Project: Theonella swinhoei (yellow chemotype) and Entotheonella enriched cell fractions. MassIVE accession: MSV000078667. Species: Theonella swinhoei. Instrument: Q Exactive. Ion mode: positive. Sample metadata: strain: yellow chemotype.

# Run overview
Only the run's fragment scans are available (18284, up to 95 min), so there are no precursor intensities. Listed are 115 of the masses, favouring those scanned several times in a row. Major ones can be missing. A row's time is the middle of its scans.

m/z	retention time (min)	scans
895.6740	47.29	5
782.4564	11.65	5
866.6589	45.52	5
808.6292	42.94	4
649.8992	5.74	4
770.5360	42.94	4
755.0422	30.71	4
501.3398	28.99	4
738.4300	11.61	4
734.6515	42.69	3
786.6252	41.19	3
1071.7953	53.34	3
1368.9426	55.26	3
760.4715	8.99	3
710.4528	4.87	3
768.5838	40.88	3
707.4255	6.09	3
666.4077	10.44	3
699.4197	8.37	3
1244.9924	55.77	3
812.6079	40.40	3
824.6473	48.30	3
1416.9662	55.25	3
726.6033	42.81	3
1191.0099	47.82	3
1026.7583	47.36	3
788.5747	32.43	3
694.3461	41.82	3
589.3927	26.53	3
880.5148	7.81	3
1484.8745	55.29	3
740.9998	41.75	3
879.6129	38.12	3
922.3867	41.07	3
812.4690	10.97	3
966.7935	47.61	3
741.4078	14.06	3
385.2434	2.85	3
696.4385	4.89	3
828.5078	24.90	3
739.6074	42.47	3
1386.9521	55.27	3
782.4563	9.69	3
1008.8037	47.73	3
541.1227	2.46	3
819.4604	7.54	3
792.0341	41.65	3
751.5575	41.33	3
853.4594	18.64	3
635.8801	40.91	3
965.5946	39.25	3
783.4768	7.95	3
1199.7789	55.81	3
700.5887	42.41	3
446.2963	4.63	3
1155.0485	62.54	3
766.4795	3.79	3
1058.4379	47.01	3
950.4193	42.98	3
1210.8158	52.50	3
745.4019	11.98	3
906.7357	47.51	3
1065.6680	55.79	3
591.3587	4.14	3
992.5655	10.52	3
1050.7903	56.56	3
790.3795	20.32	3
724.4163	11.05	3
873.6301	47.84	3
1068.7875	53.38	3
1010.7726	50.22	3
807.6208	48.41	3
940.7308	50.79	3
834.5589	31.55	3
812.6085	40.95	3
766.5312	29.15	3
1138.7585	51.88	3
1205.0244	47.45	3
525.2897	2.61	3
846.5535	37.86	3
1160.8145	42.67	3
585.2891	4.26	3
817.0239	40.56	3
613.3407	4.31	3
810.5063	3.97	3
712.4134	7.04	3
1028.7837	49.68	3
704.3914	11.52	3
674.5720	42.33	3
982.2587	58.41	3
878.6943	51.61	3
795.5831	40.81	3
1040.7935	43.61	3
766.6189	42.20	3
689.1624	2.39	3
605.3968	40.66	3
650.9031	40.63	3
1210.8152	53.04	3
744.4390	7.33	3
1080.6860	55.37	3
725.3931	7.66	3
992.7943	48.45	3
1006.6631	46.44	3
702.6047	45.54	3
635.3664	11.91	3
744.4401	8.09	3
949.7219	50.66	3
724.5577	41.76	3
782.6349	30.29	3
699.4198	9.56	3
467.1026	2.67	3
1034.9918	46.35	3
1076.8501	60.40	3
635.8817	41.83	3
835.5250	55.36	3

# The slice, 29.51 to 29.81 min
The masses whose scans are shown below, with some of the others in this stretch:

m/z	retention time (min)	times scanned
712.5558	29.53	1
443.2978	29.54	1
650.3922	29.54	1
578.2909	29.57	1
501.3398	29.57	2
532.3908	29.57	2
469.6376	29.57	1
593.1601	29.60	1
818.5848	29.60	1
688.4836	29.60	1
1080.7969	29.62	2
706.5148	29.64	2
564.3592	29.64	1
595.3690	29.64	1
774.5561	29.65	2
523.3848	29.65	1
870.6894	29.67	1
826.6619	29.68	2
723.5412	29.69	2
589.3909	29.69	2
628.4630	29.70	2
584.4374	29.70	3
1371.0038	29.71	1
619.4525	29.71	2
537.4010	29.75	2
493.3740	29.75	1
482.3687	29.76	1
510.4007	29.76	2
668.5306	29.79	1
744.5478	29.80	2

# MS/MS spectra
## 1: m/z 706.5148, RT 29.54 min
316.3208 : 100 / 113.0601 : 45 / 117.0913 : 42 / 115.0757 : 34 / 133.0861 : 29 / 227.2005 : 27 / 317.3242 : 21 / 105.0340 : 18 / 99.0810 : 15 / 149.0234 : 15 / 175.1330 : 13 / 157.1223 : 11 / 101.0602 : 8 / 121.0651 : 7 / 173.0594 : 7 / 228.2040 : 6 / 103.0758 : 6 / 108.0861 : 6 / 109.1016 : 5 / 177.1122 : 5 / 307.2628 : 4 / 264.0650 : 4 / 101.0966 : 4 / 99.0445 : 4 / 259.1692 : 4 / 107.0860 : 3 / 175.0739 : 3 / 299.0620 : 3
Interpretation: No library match. Formula candidates: C41H73NO6P+, score 0.11.

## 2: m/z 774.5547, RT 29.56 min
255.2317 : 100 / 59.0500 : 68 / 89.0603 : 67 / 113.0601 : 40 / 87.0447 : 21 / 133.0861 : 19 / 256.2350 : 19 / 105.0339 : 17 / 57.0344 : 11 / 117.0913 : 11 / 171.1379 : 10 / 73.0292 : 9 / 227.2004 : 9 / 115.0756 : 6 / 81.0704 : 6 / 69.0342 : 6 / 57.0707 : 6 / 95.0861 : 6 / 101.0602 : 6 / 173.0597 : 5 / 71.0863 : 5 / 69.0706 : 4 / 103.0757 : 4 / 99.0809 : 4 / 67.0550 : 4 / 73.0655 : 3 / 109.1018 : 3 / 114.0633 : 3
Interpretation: Likely formula C38H76O14 ([M+NH4]+, ion C38H80NO14+). Confidence 0.94.
Peaks:
57.0344: C3H5O+
57.0707: C4H9+
59.0500: C3H7O+
69.0342: C4H5O+
69.0706: C5H9+
71.0863: C5H11+
73.0292: C3H5O2+
81.0704: C6H9+
87.0447: C4H7O2+
89.0603: C4H9O2+
95.0861: C7H11+
99.0809: C6H11O+
101.0602: C5H9O2+
103.0757: C5H11O2+
105.0339: C7H5O+
113.0601: C6H9O2+
115.0756: C6H11O2+
117.0913: C6H13O2+
171.1379: C10H19O2+
227.2004: C14H27O2+
255.2317: C16H31O2+
Candidates for C38H76O14 [M+NH4]+, with the chance of each:
0.46 CCCCCCCCCCCCCC(=O)OCCOCCOCCOCCOCCOCCOCCOCCOCCOCCOCCOCCO
0.54 none of these

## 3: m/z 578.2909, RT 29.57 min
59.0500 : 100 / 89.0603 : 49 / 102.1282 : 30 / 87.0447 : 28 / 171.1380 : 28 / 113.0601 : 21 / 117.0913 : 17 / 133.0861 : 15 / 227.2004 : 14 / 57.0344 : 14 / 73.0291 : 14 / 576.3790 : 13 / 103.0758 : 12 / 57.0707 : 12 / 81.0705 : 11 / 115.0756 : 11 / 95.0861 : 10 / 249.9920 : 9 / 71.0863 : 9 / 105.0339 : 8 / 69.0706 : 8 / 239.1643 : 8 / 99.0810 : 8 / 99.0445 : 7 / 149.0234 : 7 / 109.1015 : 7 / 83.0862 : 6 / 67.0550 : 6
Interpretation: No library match. Formula: undetermined. Small ions: 102.1282 C6H16N+, 89.0603 C4H9O2+, 87.0447 C4H7O2+, 83.0862 C6H11+, 81.0705 C6H9+, 73.0291 C3H5O2+, 71.0863 C5H11+, 69.0706 C5H9+, 67.0550 C5H7+, 59.0500 C3H7O+, 57.0707 C4H9+, 57.0344 C3H5O+.

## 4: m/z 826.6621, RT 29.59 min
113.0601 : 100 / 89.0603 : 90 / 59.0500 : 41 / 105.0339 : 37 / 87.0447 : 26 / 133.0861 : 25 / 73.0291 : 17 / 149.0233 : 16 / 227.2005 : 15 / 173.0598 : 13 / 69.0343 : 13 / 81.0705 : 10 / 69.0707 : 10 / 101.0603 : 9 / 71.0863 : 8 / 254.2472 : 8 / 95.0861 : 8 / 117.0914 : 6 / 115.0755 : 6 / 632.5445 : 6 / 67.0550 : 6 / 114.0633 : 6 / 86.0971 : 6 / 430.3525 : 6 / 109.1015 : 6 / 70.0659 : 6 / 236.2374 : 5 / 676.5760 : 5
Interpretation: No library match. Formula: undetermined. Small ions: 89.0603 C4H9O2+, 87.0447 C4H7O2+, 86.0971 C5H12N+, 81.0705 C6H9+, 73.0291 C3H5O2+, 71.0863 C5H11+, 70.0659 C4H8N+, 69.0707 C5H9+, 67.0550 C5H7+, 59.0500 C3H7O+.

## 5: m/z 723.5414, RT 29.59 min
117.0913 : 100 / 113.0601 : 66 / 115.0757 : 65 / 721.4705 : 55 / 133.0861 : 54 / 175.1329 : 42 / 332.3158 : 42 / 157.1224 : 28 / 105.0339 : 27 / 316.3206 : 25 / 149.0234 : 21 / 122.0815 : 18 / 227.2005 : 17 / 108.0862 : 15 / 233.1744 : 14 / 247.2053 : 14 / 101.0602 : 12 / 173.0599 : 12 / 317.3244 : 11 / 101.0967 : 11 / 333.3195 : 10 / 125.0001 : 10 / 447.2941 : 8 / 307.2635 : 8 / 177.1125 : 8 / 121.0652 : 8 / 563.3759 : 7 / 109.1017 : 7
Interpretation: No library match. Formula: undetermined. Small ions: 122.0815 C4H12NO3+.

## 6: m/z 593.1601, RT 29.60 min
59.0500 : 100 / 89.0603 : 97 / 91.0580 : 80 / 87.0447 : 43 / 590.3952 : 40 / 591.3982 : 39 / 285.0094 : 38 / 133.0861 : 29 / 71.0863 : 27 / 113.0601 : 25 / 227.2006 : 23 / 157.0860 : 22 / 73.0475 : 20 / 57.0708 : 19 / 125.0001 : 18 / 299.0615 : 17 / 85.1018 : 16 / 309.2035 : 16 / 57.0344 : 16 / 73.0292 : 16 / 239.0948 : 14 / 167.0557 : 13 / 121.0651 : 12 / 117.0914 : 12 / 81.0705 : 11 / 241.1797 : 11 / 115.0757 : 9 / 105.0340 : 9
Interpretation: Likely siloxane background ion. A better scan would help confirm this. Confidence 0.93.

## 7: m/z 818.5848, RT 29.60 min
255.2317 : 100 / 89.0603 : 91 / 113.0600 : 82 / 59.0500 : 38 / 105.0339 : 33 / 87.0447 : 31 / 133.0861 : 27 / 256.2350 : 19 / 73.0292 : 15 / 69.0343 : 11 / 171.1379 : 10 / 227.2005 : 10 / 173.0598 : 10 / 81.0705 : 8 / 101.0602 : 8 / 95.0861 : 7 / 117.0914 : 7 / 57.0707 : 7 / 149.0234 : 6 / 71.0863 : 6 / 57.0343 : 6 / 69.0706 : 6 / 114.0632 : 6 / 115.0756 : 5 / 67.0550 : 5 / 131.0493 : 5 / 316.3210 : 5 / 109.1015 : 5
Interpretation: Tentative composition C40H84NO15+. Confidence 0.56.
Peaks:
57.0343: C3H5O+
57.0707: C4H9+
59.0500: C3H7O+
67.0550: C5H7+
69.0343: C4H5O+
69.0706: C5H9+
71.0863: C5H11+
73.0292: C3H5O2+
81.0705: C6H9+
87.0447: C4H7O2+
89.0603: C4H9O2+
95.0861: C7H11+
101.0602: C5H9O2+
105.0339: C7H5O+
109.1015: C8H13+
113.0600: C6H9O2+
115.0756: C6H11O2+
117.0914: C6H13O2+
131.0493: C9H7O+
171.1379: C10H19O2+
227.2005: C14H27O2+
255.2317: C16H31O2+
316.3210: C19H42NO2+
Candidates for C40H80O15 [M+NH4]+, with the chance of each:
0.28 CCCCCCCCCCCCCC(=O)OCCOCCOCCOCCOCCOCCOCCOCCOCCOCCOCCOCCOCCO
0.72 none of these

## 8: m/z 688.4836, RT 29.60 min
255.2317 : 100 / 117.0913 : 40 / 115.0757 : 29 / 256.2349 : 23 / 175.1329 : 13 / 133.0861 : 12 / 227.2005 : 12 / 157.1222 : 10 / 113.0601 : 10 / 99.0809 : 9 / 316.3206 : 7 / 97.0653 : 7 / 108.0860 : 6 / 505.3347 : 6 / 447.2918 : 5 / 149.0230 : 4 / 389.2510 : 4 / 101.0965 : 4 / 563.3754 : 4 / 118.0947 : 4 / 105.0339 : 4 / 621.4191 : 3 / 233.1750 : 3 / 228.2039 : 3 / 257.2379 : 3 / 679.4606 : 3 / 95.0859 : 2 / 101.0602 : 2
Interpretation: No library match. Formula candidates: C37H71NO8P+, score 0.08.

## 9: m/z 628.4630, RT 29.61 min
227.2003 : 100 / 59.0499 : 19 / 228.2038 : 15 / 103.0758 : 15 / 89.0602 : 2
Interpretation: Tentatively CCCCCCCCCCCC(=O)OCCOCCOCCOCCOCCOCCOCCOCCOCCOC or a related isomer (C31H62O11, [M+NH4]+). Confidence 0.53.
Peaks:
59.0499: C3H7O+
103.0758: C5H11O2+
227.2003: C14H27O2+
Candidates for C31H62O11 [M+NH4]+, with the chance of each:
0.38 CCCCCCCCCCCC(=O)OCCOCCOCCOCCOCCOCCOCCOCCOCCOC
0.62 none of these

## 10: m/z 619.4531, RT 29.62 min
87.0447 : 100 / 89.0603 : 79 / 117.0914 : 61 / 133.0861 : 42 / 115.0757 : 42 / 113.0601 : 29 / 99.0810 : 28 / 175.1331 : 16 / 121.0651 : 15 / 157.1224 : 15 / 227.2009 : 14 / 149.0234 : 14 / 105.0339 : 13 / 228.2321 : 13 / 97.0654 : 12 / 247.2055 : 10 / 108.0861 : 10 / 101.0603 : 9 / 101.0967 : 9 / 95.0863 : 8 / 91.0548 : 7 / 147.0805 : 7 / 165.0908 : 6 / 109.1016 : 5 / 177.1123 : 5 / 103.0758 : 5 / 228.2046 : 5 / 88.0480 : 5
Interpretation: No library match. Formula: undetermined. Small ions: 95.0863 C7H11+, 89.0603 C4H9O2+, 87.0447 C4H7O2+.

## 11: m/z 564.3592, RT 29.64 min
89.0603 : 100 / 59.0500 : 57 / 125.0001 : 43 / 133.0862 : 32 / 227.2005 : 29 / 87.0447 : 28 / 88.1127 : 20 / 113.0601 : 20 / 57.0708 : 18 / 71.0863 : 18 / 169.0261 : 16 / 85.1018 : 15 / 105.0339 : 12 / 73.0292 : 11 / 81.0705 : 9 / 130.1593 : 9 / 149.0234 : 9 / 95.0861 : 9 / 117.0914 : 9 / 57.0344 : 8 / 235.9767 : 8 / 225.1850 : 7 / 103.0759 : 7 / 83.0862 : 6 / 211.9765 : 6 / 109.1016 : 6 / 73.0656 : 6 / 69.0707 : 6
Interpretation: Tentative composition C24H54NO13+. Confidence 0.74.
Peaks:
57.0344: C3H5O+
57.0708: C4H9+
59.0500: C3H7O+
69.0707: C5H9+
71.0863: C5H11+
73.0292: C3H5O2+
73.0656: C4H9O+
81.0705: C6H9+
83.0862: C6H11+
85.1018: C6H13+
87.0447: C4H7O2+
89.0603: C4H9O2+
95.0861: C7H11+
103.0759: C5H11O2+
105.0339: C7H5O+
109.1016: C8H13+
113.0601: C6H9O2+
117.0914: C6H13O2+
225.1850: C14H25O2+
227.2005: C14H27O2+

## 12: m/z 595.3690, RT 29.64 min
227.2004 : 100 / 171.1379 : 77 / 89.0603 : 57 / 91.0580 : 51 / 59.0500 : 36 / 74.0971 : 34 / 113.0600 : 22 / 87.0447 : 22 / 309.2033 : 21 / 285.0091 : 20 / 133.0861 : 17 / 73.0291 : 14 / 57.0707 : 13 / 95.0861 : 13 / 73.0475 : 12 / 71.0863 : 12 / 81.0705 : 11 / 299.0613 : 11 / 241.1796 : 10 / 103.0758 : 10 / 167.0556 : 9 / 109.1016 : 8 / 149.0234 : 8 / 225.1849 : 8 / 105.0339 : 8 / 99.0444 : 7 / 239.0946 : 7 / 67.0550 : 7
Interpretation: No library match. Formula: undetermined. Small ions: 89.0603 C4H9O2+, 87.0447 C4H7O2+, 81.0705 C6H9+, 74.0971 C4H12N+, 73.0291 C3H5O2+, 71.0863 C5H11+, 67.0550 C5H7+, 59.0500 C3H7O+, 57.0707 C4H9+.

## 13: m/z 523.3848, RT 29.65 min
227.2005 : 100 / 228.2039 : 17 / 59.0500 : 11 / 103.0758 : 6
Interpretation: Tentatively CCCCCCCCCCCC(=O)OCCOCCOCCOCCOCCOCCOCCOC or a related isomer (C27H54O9, [M+H]+). Confidence 0.51.
Peaks:
59.0500: C3H7O+
103.0758: C5H11O2+
227.2005: C14H27O2+
Candidates for C27H54O9 [M+H]+, with the chance of each:
0.39 CCCCCCCCCCCC(=O)OCCOCCOCCOCCOCCOCCOCCOC
0.61 none of these

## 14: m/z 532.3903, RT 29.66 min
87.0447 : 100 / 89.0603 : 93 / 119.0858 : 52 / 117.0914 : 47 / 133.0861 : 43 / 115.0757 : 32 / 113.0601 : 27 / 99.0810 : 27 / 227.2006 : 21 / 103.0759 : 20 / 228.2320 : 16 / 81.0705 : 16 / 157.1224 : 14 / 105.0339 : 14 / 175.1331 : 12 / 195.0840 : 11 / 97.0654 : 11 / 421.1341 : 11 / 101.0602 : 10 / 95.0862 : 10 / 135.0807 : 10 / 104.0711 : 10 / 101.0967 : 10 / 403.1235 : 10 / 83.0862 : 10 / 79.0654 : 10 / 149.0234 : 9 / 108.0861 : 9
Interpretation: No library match. Formula: undetermined. Small ions: 104.0711 C4H10NO2+, 89.0603 C4H9O2+, 87.0447 C4H7O2+, 83.0862 C6H11+, 81.0705 C6H9+.

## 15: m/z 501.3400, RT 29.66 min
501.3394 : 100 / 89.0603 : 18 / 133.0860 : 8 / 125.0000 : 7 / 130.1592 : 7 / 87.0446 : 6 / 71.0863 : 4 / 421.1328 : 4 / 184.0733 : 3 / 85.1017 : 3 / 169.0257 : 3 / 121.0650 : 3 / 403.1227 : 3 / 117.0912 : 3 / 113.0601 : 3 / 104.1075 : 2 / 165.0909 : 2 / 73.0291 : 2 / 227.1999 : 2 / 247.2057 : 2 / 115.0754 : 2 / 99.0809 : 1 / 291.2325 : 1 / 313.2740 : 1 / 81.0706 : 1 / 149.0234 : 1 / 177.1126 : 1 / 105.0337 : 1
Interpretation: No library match. Formula: undetermined. Small ions: 130.1592 C8H20N+, 104.1075 C5H14NO+, 89.0603 C4H9O2+, 87.0446 C4H7O2+, 85.1017 C6H13+, 81.0706 C6H9+, 73.0291 C3H5O2+, 71.0863 C5H11+.

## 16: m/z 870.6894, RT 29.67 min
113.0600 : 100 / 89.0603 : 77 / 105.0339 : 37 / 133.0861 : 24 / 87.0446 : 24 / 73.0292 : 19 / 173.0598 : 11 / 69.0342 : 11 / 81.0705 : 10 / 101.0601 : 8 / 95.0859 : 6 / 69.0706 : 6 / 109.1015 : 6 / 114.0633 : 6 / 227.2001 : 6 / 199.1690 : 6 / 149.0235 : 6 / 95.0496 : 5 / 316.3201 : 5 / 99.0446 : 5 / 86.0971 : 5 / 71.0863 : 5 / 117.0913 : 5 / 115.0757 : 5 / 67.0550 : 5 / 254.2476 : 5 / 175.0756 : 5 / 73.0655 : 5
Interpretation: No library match. Formula: undetermined. Small ions: 89.0603 C4H9O2+, 87.0446 C4H7O2+, 81.0705 C6H9+, 73.0292 C3H5O2+, 69.0706 C5H9+.

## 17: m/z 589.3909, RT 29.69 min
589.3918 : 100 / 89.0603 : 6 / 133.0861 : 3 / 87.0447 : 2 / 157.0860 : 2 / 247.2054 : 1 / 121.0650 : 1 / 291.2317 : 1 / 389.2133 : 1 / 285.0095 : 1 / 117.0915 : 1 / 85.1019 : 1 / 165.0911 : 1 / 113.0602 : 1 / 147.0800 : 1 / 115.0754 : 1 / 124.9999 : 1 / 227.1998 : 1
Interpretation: Tentatively CCCCCCCCCCCC(=O)OCCOCCOCCOCCOCCOCCOCCOCCOC or a related isomer (C29H58O10, [M+Na]+). Another ion of the same compound would help confirm this. Confidence 0.57.
Peaks:
85.1019: C6H13+
87.0447: C4H7O2+
89.0603: C4H9O2+
113.0602: C6H9O2+
115.0754: C6H11O2+
117.0915: C6H13O2+
121.0650: C8H9O+
157.0860: C8H13O3+
227.1998: C14H27O2+
389.2133: C17H34NaO8+
589.3918: precursor

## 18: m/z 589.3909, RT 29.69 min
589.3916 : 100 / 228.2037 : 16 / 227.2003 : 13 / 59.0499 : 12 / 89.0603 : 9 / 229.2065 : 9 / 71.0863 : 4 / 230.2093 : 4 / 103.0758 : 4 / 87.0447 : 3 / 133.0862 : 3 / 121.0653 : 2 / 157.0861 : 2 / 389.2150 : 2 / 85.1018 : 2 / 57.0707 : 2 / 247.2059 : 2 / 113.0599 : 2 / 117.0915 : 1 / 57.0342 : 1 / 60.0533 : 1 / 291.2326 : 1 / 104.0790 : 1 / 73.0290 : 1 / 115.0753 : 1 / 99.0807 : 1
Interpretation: Tentative composition C29H58NaO10+. Another ion of the same compound would help confirm this. Confidence 0.77.
Peaks:
57.0342: C3H5O+
57.0707: C4H9+
59.0499: C3H7O+
71.0863: C5H11+
73.0290: C3H5O2+
85.1018: C6H13+
87.0447: C4H7O2+
89.0603: C4H9O2+
103.0758: C5H11O2+
113.0599: C6H9O2+
117.0915: C6H13O2+
121.0653: C8H9O+
157.0861: C8H13O3+
227.2003: C14H27O2+
389.2150: C17H34NaO8+
589.3916: precursor

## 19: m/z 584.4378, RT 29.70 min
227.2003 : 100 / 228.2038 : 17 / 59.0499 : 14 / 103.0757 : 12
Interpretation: Likely CCCCCCCCCCCC(=O)OCCOCCOCCOCCOCCOCCOCCOCCOC or a close isomer (C29H58O10, [M+NH4]+). Confidence 0.73. Class: Fatty Acyls.
Peaks:
59.0499: C3H7O+
103.0757: C5H11O2+
227.2003: C14H27O2+

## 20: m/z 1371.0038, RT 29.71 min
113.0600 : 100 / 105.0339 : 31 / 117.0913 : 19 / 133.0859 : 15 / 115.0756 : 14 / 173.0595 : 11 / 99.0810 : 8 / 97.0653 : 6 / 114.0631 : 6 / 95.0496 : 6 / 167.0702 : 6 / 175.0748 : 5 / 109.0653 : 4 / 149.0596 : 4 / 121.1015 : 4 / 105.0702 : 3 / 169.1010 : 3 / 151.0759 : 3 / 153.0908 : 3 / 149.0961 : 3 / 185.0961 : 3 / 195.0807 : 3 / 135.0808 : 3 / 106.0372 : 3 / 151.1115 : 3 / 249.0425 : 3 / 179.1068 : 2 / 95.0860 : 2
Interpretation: Tentatively the lipid CL 64:0 (C73H142O17P2, [M+NH4]+). Confidence 0.51.
Peaks:
95.0496: C6H7O+
97.0653: C6H9O+
99.0810: C6H11O+
105.0339: C7H5O+
113.0600: C6H9O2+
115.0756: C6H11O2+
117.0913: C6H13O2+
167.0702: C9H11O3+
175.0748: C11H11O2+

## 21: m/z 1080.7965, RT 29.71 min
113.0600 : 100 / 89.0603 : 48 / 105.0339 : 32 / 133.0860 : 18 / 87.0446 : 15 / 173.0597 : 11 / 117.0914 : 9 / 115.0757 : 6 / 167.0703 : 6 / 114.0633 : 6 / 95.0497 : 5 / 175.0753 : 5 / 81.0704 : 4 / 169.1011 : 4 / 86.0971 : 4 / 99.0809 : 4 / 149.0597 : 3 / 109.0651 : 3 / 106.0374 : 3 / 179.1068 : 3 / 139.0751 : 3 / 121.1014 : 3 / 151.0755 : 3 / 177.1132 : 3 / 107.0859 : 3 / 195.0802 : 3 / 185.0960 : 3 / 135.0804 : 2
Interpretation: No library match. Formula: undetermined. Small ions: 89.0603 C4H9O2+, 87.0446 C4H7O2+.

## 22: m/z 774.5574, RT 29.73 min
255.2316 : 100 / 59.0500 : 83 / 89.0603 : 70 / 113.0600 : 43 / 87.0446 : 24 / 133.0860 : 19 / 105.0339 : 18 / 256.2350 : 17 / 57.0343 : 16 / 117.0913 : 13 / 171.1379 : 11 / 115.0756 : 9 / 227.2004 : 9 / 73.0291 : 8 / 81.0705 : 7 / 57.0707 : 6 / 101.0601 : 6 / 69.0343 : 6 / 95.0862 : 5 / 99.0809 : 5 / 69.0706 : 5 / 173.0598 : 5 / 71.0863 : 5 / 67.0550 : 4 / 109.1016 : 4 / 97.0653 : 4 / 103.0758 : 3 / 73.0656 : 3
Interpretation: Likely formula C38H76O14 ([M+NH4]+, ion C38H80NO14+). Confidence 0.94.
Peaks:
57.0343: C3H5O+
57.0707: C4H9+
59.0500: C3H7O+
67.0550: C5H7+
69.0343: C4H5O+
69.0706: C5H9+
71.0863: C5H11+
73.0291: C3H5O2+
81.0705: C6H9+
87.0446: C4H7O2+
89.0603: C4H9O2+
95.0862: C7H11+
99.0809: C6H11O+
101.0601: C5H9O2+
105.0339: C7H5O+
113.0600: C6H9O2+
115.0756: C6H11O2+
117.0913: C6H13O2+
171.1379: C10H19O2+
227.2004: C14H27O2+
255.2316: C16H31O2+
Candidates for C38H76O14 [M+NH4]+, with the chance of each:
0.46 CCCCCCCCCCCCCC(=O)OCCOCCOCCOCCOCCOCCOCCOCCOCCOCCOCCOCCO
0.54 none of these

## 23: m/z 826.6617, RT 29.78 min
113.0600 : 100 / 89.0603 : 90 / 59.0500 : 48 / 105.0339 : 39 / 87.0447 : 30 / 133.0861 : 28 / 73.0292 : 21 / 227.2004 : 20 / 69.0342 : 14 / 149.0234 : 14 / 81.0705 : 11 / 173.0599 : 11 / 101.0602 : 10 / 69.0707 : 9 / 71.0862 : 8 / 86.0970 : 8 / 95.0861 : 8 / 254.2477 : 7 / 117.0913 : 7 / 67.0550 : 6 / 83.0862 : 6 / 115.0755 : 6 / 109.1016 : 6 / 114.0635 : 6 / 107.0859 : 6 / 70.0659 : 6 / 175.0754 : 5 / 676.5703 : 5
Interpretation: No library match. Formula: undetermined. Small ions: 89.0603 C4H9O2+, 87.0447 C4H7O2+, 86.0970 C5H12N+, 83.0862 C6H11+, 81.0705 C6H9+, 73.0292 C3H5O2+, 71.0862 C5H11+, 70.0659 C4H8N+, 69.0707 C5H9+, 67.0550 C5H7+, 59.0500 C3H7O+.

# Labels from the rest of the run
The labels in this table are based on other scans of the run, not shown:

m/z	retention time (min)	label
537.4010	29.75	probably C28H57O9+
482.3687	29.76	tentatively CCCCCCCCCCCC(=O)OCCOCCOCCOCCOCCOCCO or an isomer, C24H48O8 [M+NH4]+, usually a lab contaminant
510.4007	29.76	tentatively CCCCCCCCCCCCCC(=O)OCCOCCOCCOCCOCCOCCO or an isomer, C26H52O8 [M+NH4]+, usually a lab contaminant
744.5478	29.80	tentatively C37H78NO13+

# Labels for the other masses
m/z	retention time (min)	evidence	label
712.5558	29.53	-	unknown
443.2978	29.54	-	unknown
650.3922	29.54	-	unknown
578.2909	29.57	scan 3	unknown
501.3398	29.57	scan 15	unknown
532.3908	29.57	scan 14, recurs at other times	unknown (perhaps background, or a peak's tail)
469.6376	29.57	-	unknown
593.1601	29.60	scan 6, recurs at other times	probably a siloxane background ion (perhaps background, or a peak's tail)
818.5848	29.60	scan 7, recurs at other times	tentatively C40H84NO15+ (perhaps background, or a peak's tail)
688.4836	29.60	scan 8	unknown
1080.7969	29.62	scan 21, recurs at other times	unknown (perhaps background, or a peak's tail)
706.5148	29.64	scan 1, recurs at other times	unknown (perhaps background, or a peak's tail)
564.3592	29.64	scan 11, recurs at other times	tentatively C24H54NO13+ (perhaps background, or a peak's tail)
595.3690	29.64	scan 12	unknown
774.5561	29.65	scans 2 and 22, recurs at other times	probably C38H76O14 [M+NH4]+ (perhaps background, or a peak's tail)
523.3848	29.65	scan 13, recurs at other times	tentatively CCCCCCCCCCCC(=O)OCCOCCOCCOCCOCCOCCOCCOC or an isomer, C27H54O9 [M+H]+, usually a lab contaminant (perhaps background, or a peak's tail)
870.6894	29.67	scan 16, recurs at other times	unknown (perhaps background, or a peak's tail)
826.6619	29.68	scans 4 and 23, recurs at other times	unknown (perhaps background, or a peak's tail)
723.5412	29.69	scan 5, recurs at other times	unknown (perhaps background, or a peak's tail)
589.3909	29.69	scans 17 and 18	tentatively CCCCCCCCCCCC(=O)OCCOCCOCCOCCOCCOCCOCCOCCOC or an isomer, C29H58O10 [M+Na]+, usually a lab contaminant
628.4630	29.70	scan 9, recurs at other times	tentatively CCCCCCCCCCCC(=O)OCCOCCOCCOCCOCCOCCOCCOCCOCCOC or an isomer, C31H62O11 [M+NH4]+, usually a lab contaminant (perhaps background, or a peak's tail)
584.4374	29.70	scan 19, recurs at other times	likely CCCCCCCCCCCC(=O)OCCOCCOCCOCCOCCOCCOCCOCCOC or an isomer, C29H58O10 [M+NH4]+, usually a lab contaminant (perhaps background, or a peak's tail)
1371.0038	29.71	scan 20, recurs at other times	tentatively CL 64:0, C73H142O17P2 [M+NH4]+ (perhaps background, or a peak's tail)
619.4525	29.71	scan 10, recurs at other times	unknown (perhaps background, or a peak's tail)
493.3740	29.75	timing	probably [M+H]+ of the molecule that gives 510.4007 (tentatively CCCCCCCCCCCCCC(=O)OCCOCCOCCOCCOCCOCCO or an isomer), usually a lab contaminant
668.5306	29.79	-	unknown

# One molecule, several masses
- At 29.76 min, 2 masses probably come from one molecule, tentatively CCCCCCCCCCCCCC(=O)OCCOCCOCCOCCOCCOCCO or an isomer (C26H52O8), usually a lab contaminant: 510.4007 [M+NH4]+ and 493.3740 [M+H]+.